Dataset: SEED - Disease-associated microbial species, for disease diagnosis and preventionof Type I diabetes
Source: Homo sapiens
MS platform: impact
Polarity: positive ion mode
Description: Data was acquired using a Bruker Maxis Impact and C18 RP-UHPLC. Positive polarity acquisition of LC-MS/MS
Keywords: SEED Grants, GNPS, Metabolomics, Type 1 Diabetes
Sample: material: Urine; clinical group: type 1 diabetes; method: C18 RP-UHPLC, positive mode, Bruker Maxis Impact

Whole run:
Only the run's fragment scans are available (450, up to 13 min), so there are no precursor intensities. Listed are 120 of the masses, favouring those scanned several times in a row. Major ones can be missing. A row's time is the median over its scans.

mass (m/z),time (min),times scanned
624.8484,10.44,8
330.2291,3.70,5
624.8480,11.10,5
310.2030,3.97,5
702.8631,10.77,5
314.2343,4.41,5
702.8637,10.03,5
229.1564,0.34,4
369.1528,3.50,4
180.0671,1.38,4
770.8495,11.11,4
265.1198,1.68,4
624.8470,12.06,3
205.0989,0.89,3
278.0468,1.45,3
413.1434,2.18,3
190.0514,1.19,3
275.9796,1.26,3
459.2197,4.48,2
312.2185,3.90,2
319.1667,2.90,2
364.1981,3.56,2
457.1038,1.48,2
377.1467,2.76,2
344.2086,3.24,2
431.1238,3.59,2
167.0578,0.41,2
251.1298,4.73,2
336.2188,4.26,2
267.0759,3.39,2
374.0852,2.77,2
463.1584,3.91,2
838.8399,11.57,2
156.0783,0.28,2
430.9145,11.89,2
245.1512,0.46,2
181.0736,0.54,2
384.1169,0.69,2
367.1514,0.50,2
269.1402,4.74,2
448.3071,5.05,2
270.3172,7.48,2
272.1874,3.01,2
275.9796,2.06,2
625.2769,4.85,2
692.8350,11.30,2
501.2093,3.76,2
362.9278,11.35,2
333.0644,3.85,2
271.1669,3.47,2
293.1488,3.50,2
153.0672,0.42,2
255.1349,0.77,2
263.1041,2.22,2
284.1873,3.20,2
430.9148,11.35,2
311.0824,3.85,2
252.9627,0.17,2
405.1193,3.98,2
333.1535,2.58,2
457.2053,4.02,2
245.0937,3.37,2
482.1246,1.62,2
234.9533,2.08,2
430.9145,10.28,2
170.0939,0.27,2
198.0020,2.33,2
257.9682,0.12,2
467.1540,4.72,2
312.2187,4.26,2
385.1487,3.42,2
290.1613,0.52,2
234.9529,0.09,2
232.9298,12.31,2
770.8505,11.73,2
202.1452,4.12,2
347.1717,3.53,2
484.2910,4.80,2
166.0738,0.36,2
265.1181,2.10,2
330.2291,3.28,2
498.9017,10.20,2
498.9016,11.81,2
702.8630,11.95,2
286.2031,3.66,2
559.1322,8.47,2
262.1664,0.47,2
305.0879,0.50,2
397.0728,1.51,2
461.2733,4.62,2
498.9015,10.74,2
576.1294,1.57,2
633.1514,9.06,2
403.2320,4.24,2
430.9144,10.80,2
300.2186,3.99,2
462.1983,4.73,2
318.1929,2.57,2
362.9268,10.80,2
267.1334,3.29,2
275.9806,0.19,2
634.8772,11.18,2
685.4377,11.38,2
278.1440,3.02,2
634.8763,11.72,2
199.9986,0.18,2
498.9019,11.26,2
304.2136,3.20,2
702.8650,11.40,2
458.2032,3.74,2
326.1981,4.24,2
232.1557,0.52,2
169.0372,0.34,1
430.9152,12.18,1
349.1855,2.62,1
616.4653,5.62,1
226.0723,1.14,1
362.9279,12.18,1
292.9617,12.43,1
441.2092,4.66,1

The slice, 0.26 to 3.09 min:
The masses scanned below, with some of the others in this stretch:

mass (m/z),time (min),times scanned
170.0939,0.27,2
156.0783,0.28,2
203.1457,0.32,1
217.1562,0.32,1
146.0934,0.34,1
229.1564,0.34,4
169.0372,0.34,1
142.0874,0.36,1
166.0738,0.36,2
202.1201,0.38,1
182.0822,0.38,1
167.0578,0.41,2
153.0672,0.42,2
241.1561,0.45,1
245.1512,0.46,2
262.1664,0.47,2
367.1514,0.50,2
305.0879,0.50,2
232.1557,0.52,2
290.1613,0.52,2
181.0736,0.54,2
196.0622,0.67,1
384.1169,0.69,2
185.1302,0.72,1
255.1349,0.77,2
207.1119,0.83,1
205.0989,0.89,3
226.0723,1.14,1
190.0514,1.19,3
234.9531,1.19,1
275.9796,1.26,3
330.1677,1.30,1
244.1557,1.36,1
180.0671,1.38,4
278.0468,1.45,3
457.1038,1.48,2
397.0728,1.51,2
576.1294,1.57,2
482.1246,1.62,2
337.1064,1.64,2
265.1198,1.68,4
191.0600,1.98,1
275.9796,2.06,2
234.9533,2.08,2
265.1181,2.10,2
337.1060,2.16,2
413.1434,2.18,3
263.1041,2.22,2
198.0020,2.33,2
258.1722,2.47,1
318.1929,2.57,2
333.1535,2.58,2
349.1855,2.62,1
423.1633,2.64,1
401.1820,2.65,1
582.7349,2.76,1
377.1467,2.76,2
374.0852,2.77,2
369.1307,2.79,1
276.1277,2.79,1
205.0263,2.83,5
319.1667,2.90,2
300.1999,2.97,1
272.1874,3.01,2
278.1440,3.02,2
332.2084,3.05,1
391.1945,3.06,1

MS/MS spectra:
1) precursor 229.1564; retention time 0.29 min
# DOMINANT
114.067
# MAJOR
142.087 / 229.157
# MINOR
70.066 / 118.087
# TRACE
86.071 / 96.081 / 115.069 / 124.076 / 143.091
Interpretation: Ion formula probably C11H21N2O3+. A better scan would help confirm this. Confidence 0.71.
Peak assignments: 70.066: C4H8N+ loss of C7H13NO3; 118.087: C5H12NO2+ loss of C6H9NO; 142.087: C7H12NO2+ loss of C4H9NO; 229.157: precursor

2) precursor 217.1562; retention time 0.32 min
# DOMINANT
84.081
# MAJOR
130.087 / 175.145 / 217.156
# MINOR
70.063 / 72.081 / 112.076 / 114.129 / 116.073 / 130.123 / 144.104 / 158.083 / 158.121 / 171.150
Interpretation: C10H21N2O3+; most likely C10H20N2O3 as [M+H]+. No structure assigned. Confidence 0.85. Likely class: Carboxylic acids and derivatives.
Candidates for C10H20N2O3 [M+H]+, with the chance of each: N2-acetyl,N6,N6-dimethyllysine, CC(=O)NC(CCCCN(C)C)C(=O)O, p=21%; none of these, p=79%
Peak assignments: 72.081: C4H10N+ loss of C6H11NO3; 84.081: C5H10N+ loss of C5H11NO3; 112.076: C6H10NO+ loss of C4H11NO2; 114.129: C7H16N+ loss of C3H5NO3; 116.073: C5H10NO2+ loss of C5H11NO; 130.087: C6H12NO2+ loss of C4H9NO; 130.123: C7H16NO+ loss of C3H5NO2; 144.104: C7H14NO2+ loss of C3H7NO; 158.083: C7H12NO3+ loss of C3H9N; 171.150: C9H19N2O+ loss of CH2O2; 175.145: C8H19N2O2+ loss of C2H2O; 217.156: precursor

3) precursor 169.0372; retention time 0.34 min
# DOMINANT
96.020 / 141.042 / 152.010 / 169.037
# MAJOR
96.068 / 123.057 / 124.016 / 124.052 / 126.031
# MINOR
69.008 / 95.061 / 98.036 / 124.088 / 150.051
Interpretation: Likely Uric acid, O=c1[nH]c(=O)c2[nH]c(O)nc2[nH]1 (C5H4N4O3, [M+H]+). Confidence 0.81. Likely class: Imidazopyrimidines.
Candidates for C5H4N4O3 [M+H]+, with the chance of each: Uric acid, O=c1[nH]c(=O)c2[nH]c(O)nc2[nH]1, p=81%; 2,4-dihydro-1H-pyrazolo[4,3-d]pyrimidine-3,5,7-trione, O=c1[nH]c(=O)c2[nH][nH]c(=O)c2[nH]1, p=4%; none of these, p=15%
Peak assignments: 69.008: C2HN2O+ loss of C3H4N2O2; 96.020: C3H2N3O+ loss of C2H3NO2; 98.036: C3H4N3O+ loss of C2HNO2; 124.016: C4H2N3O2+ loss of CH3NO; 126.031: C4H4N3O2+ loss of HNCO; 141.042: C4H5N4O2+ loss of CO; 169.037: precursor

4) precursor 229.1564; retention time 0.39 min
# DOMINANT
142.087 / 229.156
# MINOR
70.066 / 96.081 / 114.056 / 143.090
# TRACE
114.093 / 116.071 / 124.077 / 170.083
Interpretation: Tentatively Tmap, CC(C(=O)N1CCCC1C(=O)[O-])[N+](C)(C)C (C11H21N2O3, [M]+). Confidence 0.69.
Candidates, with the chance of each: Tmap, CC(C(=O)N1CCCC1C(=O)[O-])[N+](C)(C)C as [M]+, p=69%; C[N+](C)(C)CCC(=O)N1CCCC1C(=O)O as [M]+ (in silico), p=3%; none of these, p=28%
Peak assignments: 70.066: C4H8N+ loss of C7H13NO3; 96.081: C6H10N+ loss of C5H11NO3; 114.056: C5H8NO2+ loss of C6H13NO; 124.077: C7H10NO+ loss of C4H11NO2; 142.087: C7H12NO2+ loss of C4H9NO; 229.156: precursor

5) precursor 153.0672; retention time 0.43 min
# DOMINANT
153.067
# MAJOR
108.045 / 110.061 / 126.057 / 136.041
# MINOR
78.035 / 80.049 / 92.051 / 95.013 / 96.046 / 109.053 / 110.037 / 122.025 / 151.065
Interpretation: Likely N1-Methyl-2-pyridone-5-carboxamide, Cn1cc(C(N)=O)ccc1=O (C7H8N2O2, [M+H]+). Confidence 0.89. Likely class: Pyridines and derivatives.
Candidates for C7H8N2O2 [M+H]+, with the chance of each: N1-Methyl-2-pyridone-5-carboxamide, Cn1cc(C(N)=O)ccc1=O, p=89%; none of these, p=11%
Peak assignments: 78.035: C5H4N+ loss of C2H5NO2; 80.049: C5H6N+ loss of C2H3NO2; 92.051: C6H6N+ loss of CH3NO2; 95.013: C5H3O2+ loss of C2H6N2; 96.046: C5H6NO+ loss of C2H3NO; 108.045: C6H6NO+ loss of CH3NO; 110.061: C6H8NO+ loss of HNCO; 122.025: C6H4NO2+ loss of CH5N; 126.057: C6H8NO2+ loss of HCN; 136.041: C7H6NO2+ loss of NH3

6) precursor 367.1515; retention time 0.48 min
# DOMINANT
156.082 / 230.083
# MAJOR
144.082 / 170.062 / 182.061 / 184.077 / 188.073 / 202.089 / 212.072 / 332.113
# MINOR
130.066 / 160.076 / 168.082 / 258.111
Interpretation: The ion at 184.077 would be the monomer if this is a proton-bound dimer. Losses from the precursor: H2O + NH3 to 332.113. Formula candidates: C17H23N2O7+, score 0.78. If C17H23N2O7+: assigned product ions: 332.113 C17H18NO6+, 230.083 C13H12NO3+, 202.089 C12H12NO2+, 188.073 C11H10NO2+, 184.077 C12H10NO+, 182.061 C12H8NO+, 170.062 C11H8NO+, 168.082 C12H10N+, 160.076 C10H10NO+, 156.082 C11H10N+, 144.082 C10H10N+, 130.066 C9H8N+. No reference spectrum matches.

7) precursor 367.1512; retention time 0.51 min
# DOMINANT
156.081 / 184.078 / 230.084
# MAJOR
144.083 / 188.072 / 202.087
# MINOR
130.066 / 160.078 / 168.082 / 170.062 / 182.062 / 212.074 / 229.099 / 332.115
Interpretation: The ion is C17H23N2O7+. Confidence 1.00.
Peak assignments: 130.066: C9H8N+; 144.083: C10H10N+; 156.081: C11H10N+; 160.078: C10H10NO+; 168.082: C12H10N+ loss of C5H13NO7; 170.062: C11H8NO+ loss of C6H15NO6; 182.062: C12H8NO+; 184.078: C12H10NO+ loss of C5H13NO6; 188.072: C11H10NO2+ loss of C6H13NO5; 202.087: C12H12NO2+ loss of C5H11NO5; 229.099: C13H13N2O2+ loss of C4H10O5; 230.084: C13H12NO3+ loss of C4H11NO4; 332.115: C17H18NO6+ loss of H2O + NH3

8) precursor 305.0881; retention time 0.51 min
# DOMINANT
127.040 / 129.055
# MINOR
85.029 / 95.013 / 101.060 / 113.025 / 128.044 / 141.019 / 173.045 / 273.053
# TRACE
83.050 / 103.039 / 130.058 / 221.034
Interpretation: C12H17O9+; most likely C12H16O9 as [M+H]+. No structure assigned. A better scan would help confirm this. Confidence 0.72.
Candidates for C12H16O9 [M+H]+, with the chance of each: CC1=C(OC2OC(C(=O)O)C(O)C(O)C2O)C(=O)C(C)O1 (in silico), p=12%; none of these, p=88%
Peak assignments: 83.050: C5H7O+; 85.029: C4H5O2+; 95.013: C5H3O2+; 101.060: C5H9O2+; 113.025: C5H5O3+ loss of C7H12O6; 127.040: C6H7O3+ loss of C6H10O6; 129.055: C6H9O3+ loss of C6H8O6; 141.019: C6H5O4+ loss of C6H12O5; 173.045: C7H9O5+ loss of C5H8O4

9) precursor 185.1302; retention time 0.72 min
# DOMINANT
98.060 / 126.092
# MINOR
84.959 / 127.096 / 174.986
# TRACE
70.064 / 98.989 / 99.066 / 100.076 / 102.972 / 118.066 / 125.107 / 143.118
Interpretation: Likely N-[3-(2-oxopyrrolidin-1-yl)propyl]acetamide, CC(=O)NCCCN1CCCC1=O (C9H16N2O2, [M+H]+). Confidence 0.76. Likely class: Pyrrolidines.
Candidates for C9H16N2O2 [M+H]+, with the chance of each: N-[3-(2-oxopyrrolidin-1-yl)propyl]acetamide, CC(=O)NCCCN1CCCC1=O, p=76%; none of these, p=24%
Peak assignments: 98.060: C5H8NO+ loss of C4H9NO; 126.092: C7H12NO+ (*CCCN1CCCC1=O)

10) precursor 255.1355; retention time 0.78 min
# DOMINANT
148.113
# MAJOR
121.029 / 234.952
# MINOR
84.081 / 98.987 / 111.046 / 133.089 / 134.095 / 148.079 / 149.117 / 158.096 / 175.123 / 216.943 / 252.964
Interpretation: C12H19N2O4+; most likely C12H18N2O4 as [M+H]+. No structure assigned. Confidence 0.74.
Candidates for C12H18N2O4 [M+H]+, with the chance of each: pyrraline, NC(CCCCn1c(C=O)ccc1CO)C(=O)O, p=10%; none of these, p=90%
Peak assignments: 84.081: C5H10N+ loss of C7H9NO4; 111.046: C6H7O2+ loss of C6H12N2O2; 121.029: C7H5O2+ loss of C5H14N2O2; 148.113: C10H14N+ loss of C2H5NO4; 158.096: C11H12N+; 175.123: C11H15N2+ loss of CH4O4

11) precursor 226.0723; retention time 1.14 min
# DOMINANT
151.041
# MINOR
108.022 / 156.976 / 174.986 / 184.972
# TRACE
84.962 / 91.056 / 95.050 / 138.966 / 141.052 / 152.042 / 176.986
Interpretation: The ion is C10H12NO5+. Confidence 0.99. Likely class: Carboxylic acids and derivatives.
Peak assignments: 91.056: C7H7+ loss of C3H5NO5; 151.041: C8H7O3+ loss of C2H5NO2

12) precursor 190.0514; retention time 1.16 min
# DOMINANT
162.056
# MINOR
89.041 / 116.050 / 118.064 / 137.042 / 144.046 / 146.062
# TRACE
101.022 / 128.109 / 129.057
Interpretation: Likely Kynurenic acid, O=C(O)c1cc(=O)c2ccccc2[nH]1 (C10H7NO3, [M+H]+). Confidence 0.76. Likely class: Quinolines and derivatives.
Candidates for C10H7NO3 [M+H]+, with the chance of each: Kynurenic acid, O=C(O)c1cc(=O)c2ccccc2[nH]1, p=76%; 8-hydroxy-2-quinolinecarboxylic acid, O=C(O)c1ccc2cccc(O)c2n1, p=5%; none of these, p=19%
Peak assignments: 116.050: C8H6N+ loss of C2H2O3; 144.046: C9H6NO+ loss of CH2O2; 146.062: C9H8NO+ loss of CO2; 162.056: C9H8NO2+ loss of CO

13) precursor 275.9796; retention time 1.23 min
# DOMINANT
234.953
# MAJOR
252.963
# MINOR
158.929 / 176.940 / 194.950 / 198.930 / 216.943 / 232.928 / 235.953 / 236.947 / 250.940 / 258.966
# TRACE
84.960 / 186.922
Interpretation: Reads as inorganic or metal-containing ion. Confidence 0.80.

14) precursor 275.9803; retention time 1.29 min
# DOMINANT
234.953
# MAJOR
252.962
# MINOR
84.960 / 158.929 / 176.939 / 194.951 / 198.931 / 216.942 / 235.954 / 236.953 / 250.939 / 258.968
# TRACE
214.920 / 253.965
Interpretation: Reads as inorganic or metal-containing ion. Confidence 0.80.

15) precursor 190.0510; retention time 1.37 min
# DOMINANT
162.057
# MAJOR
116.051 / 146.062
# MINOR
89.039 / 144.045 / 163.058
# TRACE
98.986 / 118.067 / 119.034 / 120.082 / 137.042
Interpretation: Likely Kynurenic acid, O=C(O)c1cc(=O)c2ccccc2[nH]1 (C10H7NO3, [M+H]+). Confidence 0.77. Likely class: Quinolines and derivatives.
Candidates for C10H7NO3 [M+H]+, with the chance of each: Kynurenic acid, O=C(O)c1cc(=O)c2ccccc2[nH]1, p=77%; 8-hydroxy-2-quinolinecarboxylic acid, O=C(O)c1ccc2cccc(O)c2n1, p=5%; none of these, p=18%
Peak assignments: 89.039: C7H5+ loss of C3H3NO3; 116.051: C8H6N+ loss of C2H2O3; 144.045: C9H6NO+ loss of CH2O2; 146.062: C9H8NO+ loss of CO2; 162.057: C9H8NO2+ loss of CO

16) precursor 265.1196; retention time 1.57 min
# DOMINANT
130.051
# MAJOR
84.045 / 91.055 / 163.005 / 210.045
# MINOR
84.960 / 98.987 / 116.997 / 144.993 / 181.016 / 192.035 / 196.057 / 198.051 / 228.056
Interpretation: Tentatively Phenylacetylglutamine, NC(=O)CCC(NC(=O)Cc1ccccc1)C(=O)O (C13H16N2O4, [M+H]+). Confidence 0.58. Likely class: Carboxylic acids and derivatives.
Candidates for C13H16N2O4 [M+H]+, with the chance of each: Phenylacetylglutamine, NC(=O)CCC(NC(=O)Cc1ccccc1)C(=O)O, p=58%; none of these, p=42%
Peak assignments: 84.045: C4H6NO+ loss of C9H11NO3; 91.055: C7H7+ loss of C6H10N2O4; 130.051: C5H8NO3+ loss of C8H9NO

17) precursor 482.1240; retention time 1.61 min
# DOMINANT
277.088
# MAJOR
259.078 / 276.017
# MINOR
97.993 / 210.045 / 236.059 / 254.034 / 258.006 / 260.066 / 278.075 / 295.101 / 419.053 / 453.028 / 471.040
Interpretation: Formula candidates: C21H25NO10P+, score 0.17. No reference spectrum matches.

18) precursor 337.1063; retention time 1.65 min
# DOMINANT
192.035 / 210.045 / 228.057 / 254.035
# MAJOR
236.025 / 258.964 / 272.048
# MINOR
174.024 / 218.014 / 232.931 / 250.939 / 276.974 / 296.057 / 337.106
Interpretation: Formula candidates: C12H21N2O7S+, score 0.09. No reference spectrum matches.

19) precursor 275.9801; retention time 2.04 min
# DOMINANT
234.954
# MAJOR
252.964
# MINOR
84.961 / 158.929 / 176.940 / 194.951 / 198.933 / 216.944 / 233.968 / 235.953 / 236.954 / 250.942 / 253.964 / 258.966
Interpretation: Reads as inorganic or metal-containing ion. Confidence 0.80.

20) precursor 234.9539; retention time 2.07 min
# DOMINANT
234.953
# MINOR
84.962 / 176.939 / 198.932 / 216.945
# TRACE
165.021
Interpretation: Reads as inorganic or metal-containing ion. A better scan would help confirm this. Confidence 0.75.

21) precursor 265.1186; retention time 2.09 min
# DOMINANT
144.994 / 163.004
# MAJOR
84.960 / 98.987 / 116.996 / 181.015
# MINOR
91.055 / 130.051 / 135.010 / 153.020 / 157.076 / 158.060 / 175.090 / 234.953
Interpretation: Likely Phenylacetylglutamine, NC(=O)CCC(NC(=O)Cc1ccccc1)C(=O)O (C13H16N2O4, [M+H]+). Much of the strong signal is not assigned to this ion.

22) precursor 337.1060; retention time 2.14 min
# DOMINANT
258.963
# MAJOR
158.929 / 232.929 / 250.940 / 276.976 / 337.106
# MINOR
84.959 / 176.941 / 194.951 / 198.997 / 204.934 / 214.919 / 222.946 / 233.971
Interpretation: Ion formula probably C18H18NaO5+. Another ion of the same compound would help confirm this. Much of the strong signal is not assigned to this ion.

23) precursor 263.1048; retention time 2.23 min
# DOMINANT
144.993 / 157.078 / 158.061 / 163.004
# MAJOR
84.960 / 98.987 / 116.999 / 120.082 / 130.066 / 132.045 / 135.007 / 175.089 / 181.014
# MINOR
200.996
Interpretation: C13H15N2O4+; most likely C13H14N2O4 as [M+H]+. No structure assigned. Confidence 0.96.
Peak assignments: 120.082: C8H10N+ loss of C5H5NO4; 130.066: C9H8N+ loss of C4H7NO4; 132.045: C8H6NO+ loss of C5H9NO3; 157.078: C10H9N2+ loss of C3H6O4; 158.061: C10H8NO+ loss of C3H7NO3; 175.089: C10H11N2O+ loss of C3H4O3

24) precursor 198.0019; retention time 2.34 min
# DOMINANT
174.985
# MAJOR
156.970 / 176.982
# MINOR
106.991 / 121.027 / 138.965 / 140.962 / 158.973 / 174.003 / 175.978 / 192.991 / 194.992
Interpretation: Reads as inorganic or metal-containing ion. Confidence 0.80.

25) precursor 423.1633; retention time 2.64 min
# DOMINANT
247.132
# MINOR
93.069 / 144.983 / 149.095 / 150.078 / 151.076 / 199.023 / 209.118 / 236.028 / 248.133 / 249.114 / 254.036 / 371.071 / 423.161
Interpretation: C19H28NaO9+; most likely C19H28O9 as [M+Na]+. No structure assigned. Another ion of the same compound would help confirm this. Confidence 0.79.
Peak assignments: 149.095: C8H14NaO+; 151.076: C9H11O2+; 247.132: C13H20NaO3+ loss of C6H8O6; 423.161: precursor

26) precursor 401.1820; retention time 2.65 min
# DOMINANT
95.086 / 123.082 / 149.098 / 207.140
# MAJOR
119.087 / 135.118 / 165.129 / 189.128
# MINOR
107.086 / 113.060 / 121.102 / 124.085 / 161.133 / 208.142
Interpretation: Appears at about the same time as scan 25, and together they fit one molecule, C19H28O9, as [M+Na]+ there and [M+H]+ here. The ion is then C19H29O9+.
Peak assignments: 95.086: C7H11+; 107.086: C8H11+; 113.060: C6H9O2+; 119.087: C9H11+; 121.102: C9H13+; 123.082: C8H11O+; 135.118: C10H15+; 149.098: C10H13O+; 161.133: C12H17+; 165.129: C11H17O+; 189.128: C13H17O+; 207.140: C13H19O2+ loss of C6H10O7

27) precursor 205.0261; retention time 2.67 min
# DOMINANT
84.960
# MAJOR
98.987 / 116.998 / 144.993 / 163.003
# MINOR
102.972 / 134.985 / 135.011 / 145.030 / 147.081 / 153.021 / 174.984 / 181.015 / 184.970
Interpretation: Ion formula probably C9H10KO3+. Another ion of the same compound would help confirm this. Much of the strong signal is not assigned to this ion.

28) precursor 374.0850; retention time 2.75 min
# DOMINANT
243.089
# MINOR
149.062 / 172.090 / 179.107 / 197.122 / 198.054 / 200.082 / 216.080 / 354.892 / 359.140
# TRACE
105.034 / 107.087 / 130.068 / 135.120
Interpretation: C16H17NNaO8+; most likely C16H17NO8 as [M+Na]+. No structure assigned. Another ion of the same compound would help confirm this. Confidence 0.92.
Peak assignments: 105.034: C7H5O+; 149.062: C9H9O2+; 198.054: C10H9NNaO2+ loss of C6H8O6; 216.080: C14H11NNa+ loss of C2H6O8; 243.089: C11H15O6+ loss of C5H2NNaO2

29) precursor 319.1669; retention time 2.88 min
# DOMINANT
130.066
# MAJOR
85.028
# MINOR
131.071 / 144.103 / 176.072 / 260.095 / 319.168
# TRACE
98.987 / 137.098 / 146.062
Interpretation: Tentatively C[N+](C)(C)CC(CC(=O)[O-])OC(=O)Cc1c[nH]c2ccccc12 (C17H22N2O4, [M+H]+). Confidence 0.63. Likely class: Indoles and derivatives.
Candidates for C17H22N2O4 [M+H]+, with the chance of each: C[N+](C)(C)CC(CC(=O)[O-])OC(=O)Cc1c[nH]c2ccccc12, p=63%; none of these, p=37%
Peak assignments: 85.028: C4H5O2+; 130.066: C9H8N+ loss of C8H15NO4; 144.103: C7H14NO2+ loss of C10H9NO2; 176.072: C10H10NO2+ loss of C7H13NO2; 260.095: C14H14NO4+ loss of C3H9N; 319.168: precursor

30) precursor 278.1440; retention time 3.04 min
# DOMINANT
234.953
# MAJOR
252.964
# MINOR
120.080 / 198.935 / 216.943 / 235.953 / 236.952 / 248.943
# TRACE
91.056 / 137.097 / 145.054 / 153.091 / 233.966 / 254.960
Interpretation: Ion formula probably C12H24NO4S+. A better scan would help confirm this. Much of the strong signal is not assigned to this ion.

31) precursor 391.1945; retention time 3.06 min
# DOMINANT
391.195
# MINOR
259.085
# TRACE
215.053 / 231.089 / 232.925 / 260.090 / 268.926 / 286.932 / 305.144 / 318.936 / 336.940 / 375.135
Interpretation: The ion is C16H32NaO9+. Another ion of the same compound would help confirm this.

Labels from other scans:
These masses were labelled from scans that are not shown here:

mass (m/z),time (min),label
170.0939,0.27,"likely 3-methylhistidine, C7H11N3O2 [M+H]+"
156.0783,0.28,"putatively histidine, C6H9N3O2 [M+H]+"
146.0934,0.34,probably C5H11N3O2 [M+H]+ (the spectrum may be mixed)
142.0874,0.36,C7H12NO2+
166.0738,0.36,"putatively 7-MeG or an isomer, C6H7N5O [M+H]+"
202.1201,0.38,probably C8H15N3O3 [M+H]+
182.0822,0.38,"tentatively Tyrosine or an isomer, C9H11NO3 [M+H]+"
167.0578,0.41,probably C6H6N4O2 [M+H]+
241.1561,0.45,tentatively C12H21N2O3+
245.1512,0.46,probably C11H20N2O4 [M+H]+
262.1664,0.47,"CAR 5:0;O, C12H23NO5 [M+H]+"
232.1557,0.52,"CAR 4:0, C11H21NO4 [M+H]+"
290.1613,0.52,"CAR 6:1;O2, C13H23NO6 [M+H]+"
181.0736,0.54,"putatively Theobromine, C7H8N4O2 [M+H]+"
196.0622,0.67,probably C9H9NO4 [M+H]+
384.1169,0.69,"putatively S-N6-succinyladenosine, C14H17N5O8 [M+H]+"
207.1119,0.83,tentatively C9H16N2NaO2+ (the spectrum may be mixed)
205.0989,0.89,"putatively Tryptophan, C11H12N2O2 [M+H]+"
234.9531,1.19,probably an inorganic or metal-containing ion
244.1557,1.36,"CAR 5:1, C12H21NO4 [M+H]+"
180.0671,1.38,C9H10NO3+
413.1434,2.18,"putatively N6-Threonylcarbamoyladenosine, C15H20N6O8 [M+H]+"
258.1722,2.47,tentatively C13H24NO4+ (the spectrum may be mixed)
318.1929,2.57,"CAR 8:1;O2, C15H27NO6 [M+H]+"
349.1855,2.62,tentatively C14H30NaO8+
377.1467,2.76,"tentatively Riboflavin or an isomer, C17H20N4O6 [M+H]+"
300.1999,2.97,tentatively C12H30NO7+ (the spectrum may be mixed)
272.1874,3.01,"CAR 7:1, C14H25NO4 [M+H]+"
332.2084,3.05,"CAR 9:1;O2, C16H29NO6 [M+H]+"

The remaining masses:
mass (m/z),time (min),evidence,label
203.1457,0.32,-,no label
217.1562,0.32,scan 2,probably C10H20N2O3 [M+H]+
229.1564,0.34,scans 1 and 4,"tentatively Tmap, C11H21N2O3 [M]+"
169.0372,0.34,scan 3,"likely Uric acid, C5H4N4O3 [M+H]+"
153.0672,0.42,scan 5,"likely N1-Methyl-2-pyridone-5-carboxamide, C7H8N2O2 [M+H]+"
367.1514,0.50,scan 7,C17H23N2O7+
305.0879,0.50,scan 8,probably C12H16O9 [M+H]+
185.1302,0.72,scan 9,"likely N-[3-(2-oxopyrrolidin-1-yl)propyl]acetamide, C9H16N2O2 [M+H]+"
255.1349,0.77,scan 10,probably C12H18N2O4 [M+H]+
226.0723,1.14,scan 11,C10H12NO5+
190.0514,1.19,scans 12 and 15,"likely Kynurenic acid, C10H7NO3 [M+H]+"
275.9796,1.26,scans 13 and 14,probably an inorganic or metal-containing ion
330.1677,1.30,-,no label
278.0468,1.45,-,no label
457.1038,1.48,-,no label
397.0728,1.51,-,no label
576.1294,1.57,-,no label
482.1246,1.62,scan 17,no label
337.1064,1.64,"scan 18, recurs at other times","no label (perhaps background, or a peak's tail)"
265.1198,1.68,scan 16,"tentatively Phenylacetylglutamine, C13H16N2O4 [M+H]+"
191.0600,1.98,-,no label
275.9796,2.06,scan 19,probably an inorganic or metal-containing ion
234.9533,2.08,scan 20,probably an inorganic or metal-containing ion
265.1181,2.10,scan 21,"likely Phenylacetylglutamine, C13H16N2O4 [M+H]+ (the spectrum may be mixed)"
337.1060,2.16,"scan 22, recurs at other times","tentatively C18H18NaO5+ (the spectrum may be mixed) (perhaps background, or a peak's tail)"
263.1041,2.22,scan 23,probably C13H14N2O4 [M+H]+
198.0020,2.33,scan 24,probably an inorganic or metal-containing ion
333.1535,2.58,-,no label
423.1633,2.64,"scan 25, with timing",probably [M+Na]+ of the molecule that gives 401.1820 (C19H28O9)
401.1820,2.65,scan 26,probably C19H28O9 [M+H]+
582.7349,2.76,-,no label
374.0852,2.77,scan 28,probably C16H17NO8 [M+Na]+
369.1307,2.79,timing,probably [M+NH4]+ of the molecule that gives 374.0852 (C16H17NO8)
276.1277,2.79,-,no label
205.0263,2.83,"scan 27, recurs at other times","tentatively C9H10KO3+ (the spectrum may be mixed) (perhaps background, or a peak's tail)"
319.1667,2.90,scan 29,"tentatively C[N+](C)(C)CC(CC(=O)[O-])OC(=O)Cc1c[nH]c2ccccc12, C17H22N2O4 [M+H]+"
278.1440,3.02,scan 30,tentatively C12H24NO4S+ (the spectrum may be mixed)
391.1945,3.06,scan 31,probably C16H32NaO9+

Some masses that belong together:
- At 2.65 min, 2 masses probably come from one molecule, C19H28O9: 401.1820 [M+H]+ and 423.1633 [M+Na]+.
- At 2.77 min, 2 masses probably come from one molecule, C16H17NO8: 374.0852 [M+Na]+ and 369.1307 [M+NH4]+.